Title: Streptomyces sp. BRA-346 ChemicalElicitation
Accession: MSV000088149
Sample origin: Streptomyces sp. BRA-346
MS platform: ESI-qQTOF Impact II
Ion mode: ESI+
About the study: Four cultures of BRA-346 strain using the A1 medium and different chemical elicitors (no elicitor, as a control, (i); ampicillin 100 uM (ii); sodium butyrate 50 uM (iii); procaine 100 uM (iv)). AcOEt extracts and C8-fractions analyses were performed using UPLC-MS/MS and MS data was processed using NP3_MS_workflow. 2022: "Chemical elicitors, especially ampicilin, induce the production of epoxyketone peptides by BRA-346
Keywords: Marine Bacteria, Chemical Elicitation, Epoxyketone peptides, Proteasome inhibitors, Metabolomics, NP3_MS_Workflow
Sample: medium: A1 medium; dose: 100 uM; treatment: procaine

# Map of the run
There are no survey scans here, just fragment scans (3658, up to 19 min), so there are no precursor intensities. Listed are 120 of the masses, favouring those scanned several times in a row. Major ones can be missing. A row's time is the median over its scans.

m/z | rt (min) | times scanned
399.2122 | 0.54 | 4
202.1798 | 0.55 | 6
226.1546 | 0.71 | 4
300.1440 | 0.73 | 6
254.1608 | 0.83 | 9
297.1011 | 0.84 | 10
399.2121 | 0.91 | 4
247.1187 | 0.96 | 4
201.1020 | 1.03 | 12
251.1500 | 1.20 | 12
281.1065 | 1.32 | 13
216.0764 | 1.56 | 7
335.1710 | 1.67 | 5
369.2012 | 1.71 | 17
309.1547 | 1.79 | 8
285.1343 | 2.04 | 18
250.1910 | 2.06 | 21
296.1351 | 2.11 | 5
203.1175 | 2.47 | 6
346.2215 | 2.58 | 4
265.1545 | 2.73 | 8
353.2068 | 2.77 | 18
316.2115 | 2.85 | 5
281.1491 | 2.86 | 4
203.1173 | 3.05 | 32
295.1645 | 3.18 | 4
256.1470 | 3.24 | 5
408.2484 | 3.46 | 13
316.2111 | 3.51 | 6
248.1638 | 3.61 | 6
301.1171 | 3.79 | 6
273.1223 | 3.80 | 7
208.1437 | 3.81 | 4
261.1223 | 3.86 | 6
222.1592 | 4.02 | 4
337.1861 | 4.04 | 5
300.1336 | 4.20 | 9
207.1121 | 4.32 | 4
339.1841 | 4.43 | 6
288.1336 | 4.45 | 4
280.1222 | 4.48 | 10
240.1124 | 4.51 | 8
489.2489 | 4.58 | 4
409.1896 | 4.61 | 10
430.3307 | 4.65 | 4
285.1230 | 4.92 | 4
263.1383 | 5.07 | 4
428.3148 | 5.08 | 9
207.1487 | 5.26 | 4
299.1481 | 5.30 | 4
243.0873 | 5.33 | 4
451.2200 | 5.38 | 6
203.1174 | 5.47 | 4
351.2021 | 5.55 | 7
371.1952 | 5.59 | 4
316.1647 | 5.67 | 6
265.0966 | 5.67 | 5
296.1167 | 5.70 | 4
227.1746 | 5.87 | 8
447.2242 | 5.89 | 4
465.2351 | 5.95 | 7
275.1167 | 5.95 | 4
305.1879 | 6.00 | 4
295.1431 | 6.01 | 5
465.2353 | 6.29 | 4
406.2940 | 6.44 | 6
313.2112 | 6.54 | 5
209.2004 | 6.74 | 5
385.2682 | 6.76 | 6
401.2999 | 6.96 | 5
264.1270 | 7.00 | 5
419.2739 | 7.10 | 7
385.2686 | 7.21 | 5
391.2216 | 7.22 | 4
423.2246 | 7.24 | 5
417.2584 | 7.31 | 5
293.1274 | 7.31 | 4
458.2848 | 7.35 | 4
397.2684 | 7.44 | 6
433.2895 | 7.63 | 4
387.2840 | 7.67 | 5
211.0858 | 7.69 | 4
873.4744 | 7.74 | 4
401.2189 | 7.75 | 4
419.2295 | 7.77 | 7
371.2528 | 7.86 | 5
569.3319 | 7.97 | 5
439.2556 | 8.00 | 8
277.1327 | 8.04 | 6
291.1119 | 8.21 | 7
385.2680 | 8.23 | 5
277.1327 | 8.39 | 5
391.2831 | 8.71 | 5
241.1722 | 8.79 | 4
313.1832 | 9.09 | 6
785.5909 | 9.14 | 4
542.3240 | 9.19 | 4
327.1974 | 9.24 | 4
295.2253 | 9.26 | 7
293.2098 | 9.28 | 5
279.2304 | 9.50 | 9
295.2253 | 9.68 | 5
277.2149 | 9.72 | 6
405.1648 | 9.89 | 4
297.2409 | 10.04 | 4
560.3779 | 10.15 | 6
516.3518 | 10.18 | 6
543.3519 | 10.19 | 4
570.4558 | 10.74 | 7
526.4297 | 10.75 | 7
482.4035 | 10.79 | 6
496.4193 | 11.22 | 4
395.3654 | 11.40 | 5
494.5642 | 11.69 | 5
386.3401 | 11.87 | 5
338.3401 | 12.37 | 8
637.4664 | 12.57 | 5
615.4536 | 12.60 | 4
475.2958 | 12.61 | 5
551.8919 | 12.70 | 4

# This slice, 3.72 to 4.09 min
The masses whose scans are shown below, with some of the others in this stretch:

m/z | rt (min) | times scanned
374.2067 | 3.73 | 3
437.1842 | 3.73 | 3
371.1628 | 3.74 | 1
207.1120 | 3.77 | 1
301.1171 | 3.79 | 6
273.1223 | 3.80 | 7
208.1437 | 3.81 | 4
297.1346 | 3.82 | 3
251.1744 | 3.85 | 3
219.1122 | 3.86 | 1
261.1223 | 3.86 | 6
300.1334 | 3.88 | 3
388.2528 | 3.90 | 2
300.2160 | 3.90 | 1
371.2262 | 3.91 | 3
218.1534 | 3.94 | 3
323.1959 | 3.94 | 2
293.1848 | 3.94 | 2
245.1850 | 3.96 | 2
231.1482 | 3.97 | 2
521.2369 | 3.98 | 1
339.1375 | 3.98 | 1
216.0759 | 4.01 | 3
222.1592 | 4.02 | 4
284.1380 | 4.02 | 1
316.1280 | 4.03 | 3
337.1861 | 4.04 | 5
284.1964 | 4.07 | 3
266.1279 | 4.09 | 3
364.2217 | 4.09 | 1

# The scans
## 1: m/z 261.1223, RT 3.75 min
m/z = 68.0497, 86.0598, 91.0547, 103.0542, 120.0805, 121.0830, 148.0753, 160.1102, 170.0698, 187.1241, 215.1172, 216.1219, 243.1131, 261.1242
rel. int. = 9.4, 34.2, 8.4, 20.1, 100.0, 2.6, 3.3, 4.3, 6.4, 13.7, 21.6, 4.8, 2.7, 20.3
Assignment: Level 3: C14H16N2O3 | [M+H]+ | cyclo(-L-Phe-D-6-Hyp) or isomer | O=C1C(Cc2ccccc2)NC(=O)C2(O)CCCN12 The spectrum does not separate it from cyclo(Phe-4-Hyp) (O=C1NC(Cc2ccccc2)C(=O)N2CC(O)CC12).
Fragment ions:
- 68.0497: C4H6N+
- 86.0598: C4H8NO+
- 91.0547: C7H7+
- 103.0542: C8H7+
- 120.0805: C8H10N+
- 148.0753: C9H10NO+
- 215.1172: C13H15N2O+ (CH2O2 lost)
- 261.1242: precursor

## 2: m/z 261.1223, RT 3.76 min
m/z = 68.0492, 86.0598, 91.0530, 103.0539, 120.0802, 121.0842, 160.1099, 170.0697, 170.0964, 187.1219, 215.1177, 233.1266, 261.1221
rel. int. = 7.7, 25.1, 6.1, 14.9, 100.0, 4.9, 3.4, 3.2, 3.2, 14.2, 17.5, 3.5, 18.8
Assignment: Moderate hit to cyclo(-L-Phe-D-6-Hyp), c1ccccc1CC1NC(=O)C2(O)CCCN2C1=O; C14H16N2O3 as [M+H]+. The formula is firmer than the structure. Could also be cyclo(Phe-4-Hyp) (O=C1NC(Cc2ccccc2)C(=O)N2CC(O)CC12).
Fragment ions:
- 68.0492: C4H6N+
- 86.0598: C4H8NO+
- 91.0530: C7H7+
- 103.0539: C8H7+
- 120.0802: C8H10N+
- 170.0964: C12H12N+ (C2H5NO3 lost)
- 187.1219: C12H15N2+ (C2H2O3 lost)
- 215.1177: C13H15N2O+ (CH2O2 lost)
- 261.1221: precursor

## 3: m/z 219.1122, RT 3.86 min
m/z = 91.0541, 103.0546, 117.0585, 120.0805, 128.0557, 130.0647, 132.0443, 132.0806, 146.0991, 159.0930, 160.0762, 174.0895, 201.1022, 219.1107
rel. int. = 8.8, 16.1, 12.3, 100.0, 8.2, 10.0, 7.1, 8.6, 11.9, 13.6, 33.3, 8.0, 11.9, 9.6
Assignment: Likely formula C12H14N2O2 ([M+H]+, ion C12H15N2O2+).
Structure candidates for C12H14N2O2 [M+H]+, most likely first:
- Cyclo(L-Phe-Ala), CC1NC(=O)C(Cc2ccccc2)NC1=O (0.45)
- none of these (0.55)
Fragment ions:
- 91.0541: C7H7+
- 103.0546: C8H7+
- 120.0805: C8H10N+ (C4H5NO2 lost)
- 130.0647: C9H8N+ (C3H7NO2 lost)
- 132.0443: C8H6NO+ (C4H9NO lost)
- 132.0806: C9H10N+ (C3H5NO2 lost)
- 160.0762: C10H10NO+ (C2H5NO lost)
- 174.0895: C11H12NO+ (CH3NO lost)
- 201.1022: C12H13N2O+ (H2O lost)
- 219.1107: precursor

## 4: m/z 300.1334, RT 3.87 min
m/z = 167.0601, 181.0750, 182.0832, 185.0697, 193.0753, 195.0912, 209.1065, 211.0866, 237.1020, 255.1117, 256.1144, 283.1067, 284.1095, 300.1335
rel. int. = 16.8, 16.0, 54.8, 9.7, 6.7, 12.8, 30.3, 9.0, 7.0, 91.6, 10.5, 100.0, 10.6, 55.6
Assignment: Likely formula C16H17N3O3 ([M+H]+, ion C16H18N3O3+).
Fragment ions:
- 167.0601: C11H7N2+
- 181.0750: C12H9N2+
- 182.0832: C12H10N2+•
- 185.0697: C11H9N2O+
- 193.0753: C13H9N2+
- 195.0912: C13H11N2+
- 209.1065: C14H13N2+ (C2H5NO3 lost)
- 211.0866: C13H11N2O+ (C3H7NO2 lost)
- 237.1020: C15H13N2O+ (CH5NO2 lost)
- 255.1117: C15H15N2O2+ (CH3NO lost)
- 283.1067: C16H15N2O3+ (NH3 lost)
- 300.1335: precursor

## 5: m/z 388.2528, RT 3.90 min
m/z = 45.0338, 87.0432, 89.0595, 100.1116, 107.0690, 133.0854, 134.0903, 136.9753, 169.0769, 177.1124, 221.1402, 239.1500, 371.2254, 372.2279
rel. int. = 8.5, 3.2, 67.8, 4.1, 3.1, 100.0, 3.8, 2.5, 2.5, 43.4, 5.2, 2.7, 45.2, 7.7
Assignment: Likely Octaethylene glycol, OCCOCCOCCOCCOCCOCCOCCOCCO (C16H34O9, [M+NH4]+).
Structure candidates for C16H34O9 [M+NH4]+, most likely first:
- Octaethylene glycol, OCCOCCOCCOCCOCCOCCOCCOCCO (0.90)
- none of these (0.10)
Fragment ions:
- 45.0338: C2H5O+
- 89.0595: C4H9O2+ (*CCOCCO)
- 133.0854: C6H13O3+ (*CCOCCOCCO)
- 177.1124: C8H17O4+ (*CCOCCOCCOCCO)
- 371.2254: C16H35O9+ (NH3 lost)

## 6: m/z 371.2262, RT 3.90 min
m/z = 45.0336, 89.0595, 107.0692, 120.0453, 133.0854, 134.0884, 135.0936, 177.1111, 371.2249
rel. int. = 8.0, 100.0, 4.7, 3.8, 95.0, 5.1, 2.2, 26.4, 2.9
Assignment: Comes out with scan 5, and together they fit one molecule, C16H34O9, as [M+NH4]+ there and [M+H]+ here. Octaethylene glycol, OCCOCCOCCOCCOCCOCCOCCOCCO; C16H34O9, [M+H]+. No standard was run. Likely class: Organooxygen compounds.
Structure candidates for C16H34O9 [M+H]+, most likely first:
- Octaethylene glycol, OCCOCCOCCOCCOCCOCCOCCOCCO (0.92)
- none of these (0.08)
Fragment ions:
- 45.0336: C2H5O+
- 89.0595: C4H9O2+ (*CCOCCO)
- 107.0692: C4H11O3+ (*OCCOCCO)
- 133.0854: C6H13O3+ (*CCOCCOCCO)
- 177.1111: C8H17O4+ (*CCOCCOCCOCCO)
- 371.2249: precursor

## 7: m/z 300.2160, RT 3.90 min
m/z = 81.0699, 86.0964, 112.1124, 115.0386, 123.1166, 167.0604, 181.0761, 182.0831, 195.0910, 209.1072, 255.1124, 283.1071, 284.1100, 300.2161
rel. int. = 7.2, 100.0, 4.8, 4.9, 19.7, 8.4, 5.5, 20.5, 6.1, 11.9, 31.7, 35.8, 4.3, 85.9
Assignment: Likely formula C16H29NO4 ([M+H]+, ion C16H30NO4+). A better scan would help confirm this.
Structure candidates for C16H29NO4 [M+H]+, most likely first:
- CCN1C(C)(C)CC(OC(=O)CCC(=O)OC)CC1(C)C (0.28)
- CCN1C(C)(C)CC(OC(=O)CCCC(=O)O)CC1(C)C (in silico) (0.09)
- none of these (0.63)
Fragment ions:
- 81.0699: C6H9+
- 86.0964: C5H12N+
- 112.1124: C7H14N+
- 115.0386: C5H7O3+
- 123.1166: C9H15+
- 300.2161: precursor

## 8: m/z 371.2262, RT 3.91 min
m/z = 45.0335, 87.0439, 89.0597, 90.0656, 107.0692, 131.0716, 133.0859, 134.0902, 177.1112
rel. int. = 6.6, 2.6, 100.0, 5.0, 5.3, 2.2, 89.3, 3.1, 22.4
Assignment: Comes out with scan 5, and together they fit one molecule, C16H34O9, as [M+NH4]+ there and [M+H]+ here. Octaethylene glycol, OCCOCCOCCOCCOCCOCCOCCOCCO; C16H34O9, [M+H]+. No standard was run. Likely class: Organooxygen compounds.
Structure candidates for C16H34O9 [M+H]+, most likely first:
- Octaethylene glycol, OCCOCCOCCOCCOCCOCCOCCOCCO (0.92)
- none of these (0.08)
Fragment ions:
- 45.0335: C2H5O+
- 89.0597: C4H9O2+ (*CCOCCO)
- 107.0692: C4H11O3+ (*OCCOCCO)
- 133.0859: C6H13O3+ (*CCOCCOCCO)
- 177.1112: C8H17O4+ (*CCOCCOCCOCCO)

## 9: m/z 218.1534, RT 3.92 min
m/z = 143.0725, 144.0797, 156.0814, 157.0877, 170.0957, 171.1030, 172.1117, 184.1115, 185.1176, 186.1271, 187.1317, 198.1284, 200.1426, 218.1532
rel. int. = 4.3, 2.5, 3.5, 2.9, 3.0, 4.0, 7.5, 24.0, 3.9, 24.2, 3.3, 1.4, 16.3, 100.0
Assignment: Likely formula C14H19NO ([M+H]+, ion C14H20NO+).
Fragment ions:
- 143.0725: C10H9N+•
- 144.0797: C10H10N+ (C4H10O lost)
- 156.0814: C11H10N+
- 157.0877: C11H11N+•
- 170.0957: C12H12N+
- 171.1030: C12H13N+•
- 172.1117: C12H14N+ (C2H6O lost)
- 184.1115: C13H14N+
- 186.1271: C13H16N+ (CH4O lost)
- 200.1426: C14H18N+ (H2O lost)
- 218.1532: precursor

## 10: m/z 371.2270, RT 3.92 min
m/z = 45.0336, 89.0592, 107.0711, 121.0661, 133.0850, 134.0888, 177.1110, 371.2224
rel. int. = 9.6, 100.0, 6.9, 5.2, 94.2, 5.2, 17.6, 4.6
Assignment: Comes out with scan 5, and the two masses fit one molecule, C16H34O9, as [M+NH4]+ there and [M+H]+ here. Octaethylene glycol, OCCOCCOCCOCCOCCOCCOCCOCCO; C16H34O9, [M+H]+. No standard was run.
Structure candidates for C16H34O9 [M+H]+, most likely first:
- Octaethylene glycol, OCCOCCOCCOCCOCCOCCOCCOCCO (0.92)
- none of these (0.08)
Fragment ions:
- 45.0336: C2H5O+
- 89.0592: C4H9O2+ (*CCOCCO)
- 107.0711: C4H11O3+ (*OCCOCCO)
- 133.0850: C6H13O3+ (*CCOCCOCCO)
- 177.1110: C8H17O4+ (*CCOCCOCCOCCO)
- 371.2224: precursor

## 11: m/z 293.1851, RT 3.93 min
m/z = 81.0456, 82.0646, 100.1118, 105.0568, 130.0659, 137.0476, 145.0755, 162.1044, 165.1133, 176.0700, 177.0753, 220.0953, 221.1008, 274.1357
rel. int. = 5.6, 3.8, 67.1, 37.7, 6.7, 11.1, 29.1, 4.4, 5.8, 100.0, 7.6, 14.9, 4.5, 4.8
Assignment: Likely formula C16H24N2O3 ([M+H]+, ion C16H25N2O3+). Likely class: Benzene and substituted derivatives.
Structure candidates for C16H24N2O3 [M+H]+, most likely first:
- CCN(CC)CCOC(=O)c1ccc(NCCC=O)cc1 (in silico) (0.19)
- none of these (0.81)
Fragment ions:
- 81.0456: C4H5N2+
- 100.1118: C6H14N+
- 105.0568: C7H7N+•
- 130.0659: C9H8N+
- 137.0476: C7H7NO2+•
- 145.0755: C9H9N2+
- 176.0700: C10H10NO2+
- 220.0953: C12H14NO3+ (C4H11N lost)

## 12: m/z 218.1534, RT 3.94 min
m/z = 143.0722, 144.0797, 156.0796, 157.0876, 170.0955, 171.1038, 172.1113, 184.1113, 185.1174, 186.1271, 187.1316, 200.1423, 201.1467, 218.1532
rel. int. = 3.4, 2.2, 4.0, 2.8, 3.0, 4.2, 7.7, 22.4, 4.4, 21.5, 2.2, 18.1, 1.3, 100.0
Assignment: Likely formula C14H19NO ([M+H]+, ion C14H20NO+).
Fragment ions:
- 143.0722: C10H9N+•
- 144.0797: C10H10N+ (C4H10O lost)
- 156.0796: C11H10N+
- 157.0876: C11H11N+•
- 170.0955: C12H12N+
- 171.1038: C12H13N+•
- 172.1113: C12H14N+ (C2H6O lost)
- 184.1113: C13H14N+
- 186.1271: C13H16N+ (CH4O lost)
- 200.1423: C14H18N+ (H2O lost)
- 218.1532: precursor

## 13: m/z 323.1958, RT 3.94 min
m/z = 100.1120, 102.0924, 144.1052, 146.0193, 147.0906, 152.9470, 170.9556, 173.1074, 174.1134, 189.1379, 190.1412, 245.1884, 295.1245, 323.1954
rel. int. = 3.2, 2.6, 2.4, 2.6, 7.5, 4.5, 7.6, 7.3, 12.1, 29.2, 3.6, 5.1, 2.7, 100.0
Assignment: Small ions: 100.1120 C6H14N+. Formula candidates: C17H27N2O4+ 0.38.

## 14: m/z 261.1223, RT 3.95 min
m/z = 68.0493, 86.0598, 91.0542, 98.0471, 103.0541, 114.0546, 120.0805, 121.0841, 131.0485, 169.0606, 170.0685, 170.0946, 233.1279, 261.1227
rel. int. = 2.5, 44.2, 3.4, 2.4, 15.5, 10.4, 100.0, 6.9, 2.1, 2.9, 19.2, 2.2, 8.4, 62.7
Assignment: Ion formula C14H17N2O3+; adduct and structure open.
Fragment ions:
- 86.0598: C4H8NO+
- 103.0541: C8H7+
- 114.0546: C5H8NO2+
- 120.0805: C8H10N+
- 170.0685: C7H10N2O3+•
- 233.1279: C13H17N2O2+ (CO lost)
- 261.1227: precursor

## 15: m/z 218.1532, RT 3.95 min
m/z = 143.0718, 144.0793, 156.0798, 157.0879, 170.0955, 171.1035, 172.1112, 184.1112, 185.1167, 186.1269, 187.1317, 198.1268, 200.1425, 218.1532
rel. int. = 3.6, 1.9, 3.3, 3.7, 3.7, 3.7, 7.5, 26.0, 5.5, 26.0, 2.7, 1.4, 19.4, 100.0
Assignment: Likely formula C14H19NO ([M+H]+, ion C14H20NO+).
Fragment ions:
- 143.0718: C10H9N+•
- 144.0793: C10H10N+ (C4H10O lost)
- 156.0798: C11H10N+
- 157.0879: C11H11N+•
- 170.0955: C12H12N+
- 171.1035: C12H13N+•
- 172.1112: C12H14N+ (C2H6O lost)
- 184.1112: C13H14N+
- 186.1269: C13H16N+ (CH4O lost)
- 200.1425: C14H18N+ (H2O lost)
- 218.1532: precursor

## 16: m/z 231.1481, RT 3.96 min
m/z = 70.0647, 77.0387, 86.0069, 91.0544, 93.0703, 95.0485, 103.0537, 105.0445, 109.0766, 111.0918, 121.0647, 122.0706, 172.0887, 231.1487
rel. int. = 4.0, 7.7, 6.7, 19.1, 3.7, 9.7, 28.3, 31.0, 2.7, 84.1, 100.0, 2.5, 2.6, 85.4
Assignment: Ion formula C14H19N2O+; adduct and structure open.
Fragment ions:
- 70.0647: C4H8N+
- 77.0387: C6H5+
- 91.0544: C7H7+
- 95.0485: C6H7O+
- 103.0537: C8H7+
- 105.0445: C6H5N2+
- 111.0918: C6H11N2+
- 121.0647: C8H9O+
- 231.1487: precursor

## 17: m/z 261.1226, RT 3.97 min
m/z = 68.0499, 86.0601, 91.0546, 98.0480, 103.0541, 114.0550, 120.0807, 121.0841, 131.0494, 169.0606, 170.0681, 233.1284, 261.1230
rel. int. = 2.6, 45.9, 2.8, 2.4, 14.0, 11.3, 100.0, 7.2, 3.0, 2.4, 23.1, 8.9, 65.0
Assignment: Ion formula C14H17N2O3+; adduct and structure open.
Fragment ions:
- 86.0601: C4H8NO+
- 103.0541: C8H7+
- 114.0550: C5H8NO2+
- 120.0807: C8H10N+
- 170.0681: C7H10N2O3+•
- 233.1284: C13H17N2O2+ (CO lost)
- 261.1230: precursor

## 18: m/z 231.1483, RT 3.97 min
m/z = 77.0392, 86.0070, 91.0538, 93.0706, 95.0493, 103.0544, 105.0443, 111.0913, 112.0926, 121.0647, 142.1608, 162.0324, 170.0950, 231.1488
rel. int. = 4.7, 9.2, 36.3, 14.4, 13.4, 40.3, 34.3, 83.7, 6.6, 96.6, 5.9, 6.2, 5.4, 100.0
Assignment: Ion formula C14H19N2O+; adduct and structure open.
Fragment ions:
- 77.0392: C6H5+
- 91.0538: C7H7+
- 93.0706: C7H9+
- 95.0493: C6H7O+
- 103.0544: C8H7+
- 105.0443: C6H5N2+
- 111.0913: C6H11N2+
- 121.0647: C8H9O+
- 170.0950: C12H12N+ (C2H7NO lost)
- 231.1488: precursor

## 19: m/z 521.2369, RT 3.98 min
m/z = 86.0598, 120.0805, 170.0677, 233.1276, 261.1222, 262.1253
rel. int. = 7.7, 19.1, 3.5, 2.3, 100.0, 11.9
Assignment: Ion formula C28H33N4O6+; adduct and structure open.
Fragment ions:
- 86.0598: C4H8NO+
- 120.0805: C8H10N+
- 261.1222: C14H17N2O3+

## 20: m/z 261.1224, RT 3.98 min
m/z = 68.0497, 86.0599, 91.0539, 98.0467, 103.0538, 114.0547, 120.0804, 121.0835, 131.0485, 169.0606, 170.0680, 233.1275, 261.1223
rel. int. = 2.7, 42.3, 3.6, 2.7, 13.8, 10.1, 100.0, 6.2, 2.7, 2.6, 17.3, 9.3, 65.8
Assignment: Ion formula C14H17N2O3+; adduct and structure open. Likely class: Carboxylic acids and derivatives.
Fragment ions:
- 86.0599: C4H8NO+
- 103.0538: C8H7+
- 114.0547: C5H8NO2+
- 120.0804: C8H10N+
- 170.0680: C7H10N2O3+•
- 233.1275: C13H17N2O2+ (CO lost)
- 261.1223: precursor

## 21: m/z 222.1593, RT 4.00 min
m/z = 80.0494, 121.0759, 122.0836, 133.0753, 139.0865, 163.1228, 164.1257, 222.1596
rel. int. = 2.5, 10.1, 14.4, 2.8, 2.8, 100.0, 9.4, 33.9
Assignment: Likely formula C12H19N3O ([M+H]+, ion C12H20N3O+).
Fragment ions:
- 121.0759: C7H9N2+
- 122.0836: C7H10N2+•
- 163.1228: C10H15N2+ (C2H5NO lost)
- 222.1596: precursor

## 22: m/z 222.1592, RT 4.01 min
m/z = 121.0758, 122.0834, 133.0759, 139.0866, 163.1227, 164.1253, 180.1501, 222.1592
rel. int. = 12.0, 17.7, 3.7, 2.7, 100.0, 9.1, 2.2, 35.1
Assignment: Likely formula C12H19N3O ([M+H]+, ion C12H20N3O+).
Fragment ions:
- 121.0758: C7H9N2+
- 122.0834: C7H10N2+•
- 163.1227: C10H15N2+ (C2H5NO lost)
- 222.1592: precursor

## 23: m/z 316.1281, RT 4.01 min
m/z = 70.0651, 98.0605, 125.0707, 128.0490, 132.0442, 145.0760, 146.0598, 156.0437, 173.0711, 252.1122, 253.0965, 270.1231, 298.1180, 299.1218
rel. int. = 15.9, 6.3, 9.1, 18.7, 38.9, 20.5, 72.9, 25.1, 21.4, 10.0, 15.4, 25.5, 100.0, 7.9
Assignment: Likely formula C16H17N3O4 ([M+H]+, ion C16H18N3O4+).
Structure candidates for C16H17N3O4 [M+H]+, most likely first:
- Asperochramide D, O=C1NC(CC2(O)C(=O)Nc3ccccc32)C(=O)N2CCCC12 (0.34)
- O=C1C2CC3(O)c4cccc(O)c4NC3N2C(=O)C2CCCN12 (in silico) (0.03)
- none of these (0.63)
Fragment ions:
- 70.0651: C4H8N+
- 98.0605: C5H8NO+
- 125.0707: C6H9N2O+
- 128.0490: C9H6N+
- 132.0442: C8H6NO+
- 145.0760: C9H9N2+
- 146.0598: C9H8NO+
- 156.0437: C10H6NO+
- 173.0711: C10H9N2O+
- 252.1122: C15H14N3O+ (CH2O2 + H2O lost)
- 253.0965: C15H13N2O2+ (CH5NO2 lost)
- 270.1231: C15H16N3O2+ (CH2O2 lost)
- 298.1180: C16H16N3O3+ (H2O lost)

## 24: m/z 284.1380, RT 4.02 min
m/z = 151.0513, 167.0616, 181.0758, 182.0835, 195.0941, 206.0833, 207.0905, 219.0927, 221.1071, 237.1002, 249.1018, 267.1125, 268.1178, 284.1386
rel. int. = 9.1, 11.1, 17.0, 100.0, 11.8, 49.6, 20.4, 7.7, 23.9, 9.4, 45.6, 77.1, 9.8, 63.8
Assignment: Likely formula C16H17N3O2 ([M+H]+, ion C16H18N3O2+). Likely class: Harmala alkaloids.
Structure candidates for C16H17N3O2 [M+H]+, most likely first:
- NC(=O)C(CCO)Cc1nccc2c1[nH]c1ccccc12 (in silico) (0.16)
- none of these (0.84)
Fragment ions:
- 181.0758: C12H9N2+
- 182.0835: C12H10N2+•
- 206.0833: C14H10N2+•
- 207.0905: C14H11N2+ (C2H7NO2 lost)
- 221.1071: C15H13N2+ (CH5NO2 lost)
- 237.1002: C15H13N2O+ (CH5NO lost)
- 249.1018: C16H13N2O+ (H2O + NH3 lost)
- 267.1125: C16H15N2O2+ (NH3 lost)
- 284.1386: precursor

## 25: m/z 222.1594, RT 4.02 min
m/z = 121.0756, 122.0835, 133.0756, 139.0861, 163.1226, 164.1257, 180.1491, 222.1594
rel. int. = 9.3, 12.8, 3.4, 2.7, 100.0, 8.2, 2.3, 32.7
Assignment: Likely formula C12H19N3O ([M+H]+, ion C12H20N3O+).
Fragment ions:
- 121.0756: C7H9N2+
- 122.0835: C7H10N2+•
- 163.1226: C10H15N2+ (C2H5NO lost)
- 222.1594: precursor

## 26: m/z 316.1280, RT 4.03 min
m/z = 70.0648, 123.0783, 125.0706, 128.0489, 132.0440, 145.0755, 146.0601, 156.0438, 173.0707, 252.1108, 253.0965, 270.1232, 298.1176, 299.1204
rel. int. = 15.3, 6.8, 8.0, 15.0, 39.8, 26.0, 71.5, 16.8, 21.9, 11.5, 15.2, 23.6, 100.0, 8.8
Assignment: Likely formula C16H17N3O4 ([M+H]+, ion C16H18N3O4+).
Structure candidates for C16H17N3O4 [M+H]+, most likely first:
- Asperochramide D, O=C1NC(CC2(O)C(=O)Nc3ccccc32)C(=O)N2CCCC12 (0.34)
- O=C1C2CC3(O)c4cccc(O)c4NC3N2C(=O)C2CCCN12 (in silico) (0.03)
- none of these (0.63)
Fragment ions:
- 70.0648: C4H8N+
- 125.0706: C6H9N2O+
- 128.0489: C9H6N+
- 132.0440: C8H6NO+
- 145.0755: C9H9N2+
- 146.0601: C9H8NO+
- 156.0438: C10H6NO+
- 173.0707: C10H9N2O+
- 252.1108: C15H14N3O+ (CH2O2 + H2O lost)
- 253.0965: C15H13N2O2+ (CH5NO2 lost)
- 270.1232: C15H16N3O2+ (CH2O2 lost)
- 298.1176: C16H16N3O3+ (H2O lost)

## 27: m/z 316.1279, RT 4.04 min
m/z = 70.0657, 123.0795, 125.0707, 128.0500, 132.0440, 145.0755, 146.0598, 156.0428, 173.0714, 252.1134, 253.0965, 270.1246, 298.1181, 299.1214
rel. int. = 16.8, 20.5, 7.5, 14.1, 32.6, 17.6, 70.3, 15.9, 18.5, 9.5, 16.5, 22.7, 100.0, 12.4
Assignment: Likely formula C16H17N3O4 ([M+H]+, ion C16H18N3O4+).
Structure candidates for C16H17N3O4 [M+H]+, most likely first:
- Asperochramide D, O=C1NC(CC2(O)C(=O)Nc3ccccc32)C(=O)N2CCCC12 (0.34)
- O=C1C2CC3(O)c4cccc(O)c4NC3N2C(=O)C2CCCN12 (in silico) (0.03)
- none of these (0.63)
Fragment ions:
- 70.0657: C4H8N+
- 123.0795: C8H11O+
- 125.0707: C6H9N2O+
- 128.0500: C9H6N+
- 132.0440: C8H6NO+
- 145.0755: C9H9N2+
- 146.0598: C9H8NO+
- 156.0428: C10H6NO+
- 173.0714: C10H9N2O+
- 252.1134: C15H14N3O+ (CH2O2 + H2O lost)
- 253.0965: C15H13N2O2+ (CH5NO2 lost)
- 270.1246: C15H16N3O2+ (CH2O2 lost)
- 298.1181: C16H16N3O3+ (H2O lost)

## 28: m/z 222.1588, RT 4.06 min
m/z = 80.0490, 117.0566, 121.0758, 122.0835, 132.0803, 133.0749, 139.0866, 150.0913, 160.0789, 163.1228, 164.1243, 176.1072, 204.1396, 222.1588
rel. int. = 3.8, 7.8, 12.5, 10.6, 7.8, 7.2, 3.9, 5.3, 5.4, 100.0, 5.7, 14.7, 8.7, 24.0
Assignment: Likely formula C12H19N3O ([M+H]+, ion C12H20N3O+).
Fragment ions:
- 121.0758: C7H9N2+
- 122.0835: C7H10N2+•
- 132.0803: C9H10N+ (C3H10N2O lost)
- 133.0749: C8H9N2+ (C4H11NO lost)
- 150.0913: C9H12NO+ (C3H8N2 lost)
- 163.1228: C10H15N2+ (C2H5NO lost)
- 176.1072: C11H14NO+ (CH6N2 lost)
- 222.1588: precursor

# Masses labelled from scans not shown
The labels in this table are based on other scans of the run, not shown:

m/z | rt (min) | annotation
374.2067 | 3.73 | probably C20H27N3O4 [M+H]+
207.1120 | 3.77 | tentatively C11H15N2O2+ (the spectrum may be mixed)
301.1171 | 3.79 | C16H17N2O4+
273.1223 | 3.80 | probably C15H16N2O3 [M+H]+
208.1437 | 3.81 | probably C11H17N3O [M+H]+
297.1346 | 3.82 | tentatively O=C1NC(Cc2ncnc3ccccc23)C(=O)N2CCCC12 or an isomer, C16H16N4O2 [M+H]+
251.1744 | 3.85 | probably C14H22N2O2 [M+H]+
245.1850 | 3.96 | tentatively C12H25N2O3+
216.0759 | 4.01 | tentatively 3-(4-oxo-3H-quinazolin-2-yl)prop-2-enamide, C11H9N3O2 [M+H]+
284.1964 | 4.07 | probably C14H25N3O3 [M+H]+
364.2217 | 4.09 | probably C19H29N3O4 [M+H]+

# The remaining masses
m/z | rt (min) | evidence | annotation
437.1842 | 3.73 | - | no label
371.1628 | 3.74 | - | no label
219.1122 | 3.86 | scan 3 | probably C12H14N2O2 [M+H]+
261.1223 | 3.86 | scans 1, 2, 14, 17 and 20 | tentatively cyclo(-L-Phe-D-6-Hyp) or an isomer, C14H16N2O3 [M+H]+
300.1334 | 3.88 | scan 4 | probably C16H17N3O3 [M+H]+
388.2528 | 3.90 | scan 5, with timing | probably [M+NH4]+ of the molecule that gives 371.2262 (Octaethylene glycol), usually a lab contaminant
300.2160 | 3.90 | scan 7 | probably C16H29NO4 [M+H]+
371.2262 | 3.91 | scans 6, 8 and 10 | Octaethylene glycol, C16H34O9 [M+H]+, usually a lab contaminant
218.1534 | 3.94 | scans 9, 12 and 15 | probably C14H19NO [M+H]+
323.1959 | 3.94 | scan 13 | no label
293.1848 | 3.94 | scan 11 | probably C16H24N2O3 [M+H]+
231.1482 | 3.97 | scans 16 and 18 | C14H19N2O+
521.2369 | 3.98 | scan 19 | C28H33N4O6+
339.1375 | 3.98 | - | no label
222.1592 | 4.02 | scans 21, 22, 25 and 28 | probably C12H19N3O [M+H]+
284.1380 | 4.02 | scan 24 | probably C16H17N3O2 [M+H]+
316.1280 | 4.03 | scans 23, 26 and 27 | probably C16H17N3O4 [M+H]+
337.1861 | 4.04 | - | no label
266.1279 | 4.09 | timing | probably [M+H-H2O]+ of the molecule that gives 284.1380 (C16H17N3O2)

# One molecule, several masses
- At 3.91 min, 2 masses probably come from one molecule, Octaethylene glycol (C16H34O9), usually a lab contaminant: 371.2262 [M+H]+ and 388.2528 [M+NH4]+.
- At 4.02 min, 2 masses probably come from one molecule, C16H17N3O2: 284.1380 [M+H]+ and 266.1279 [M+H-H2O]+.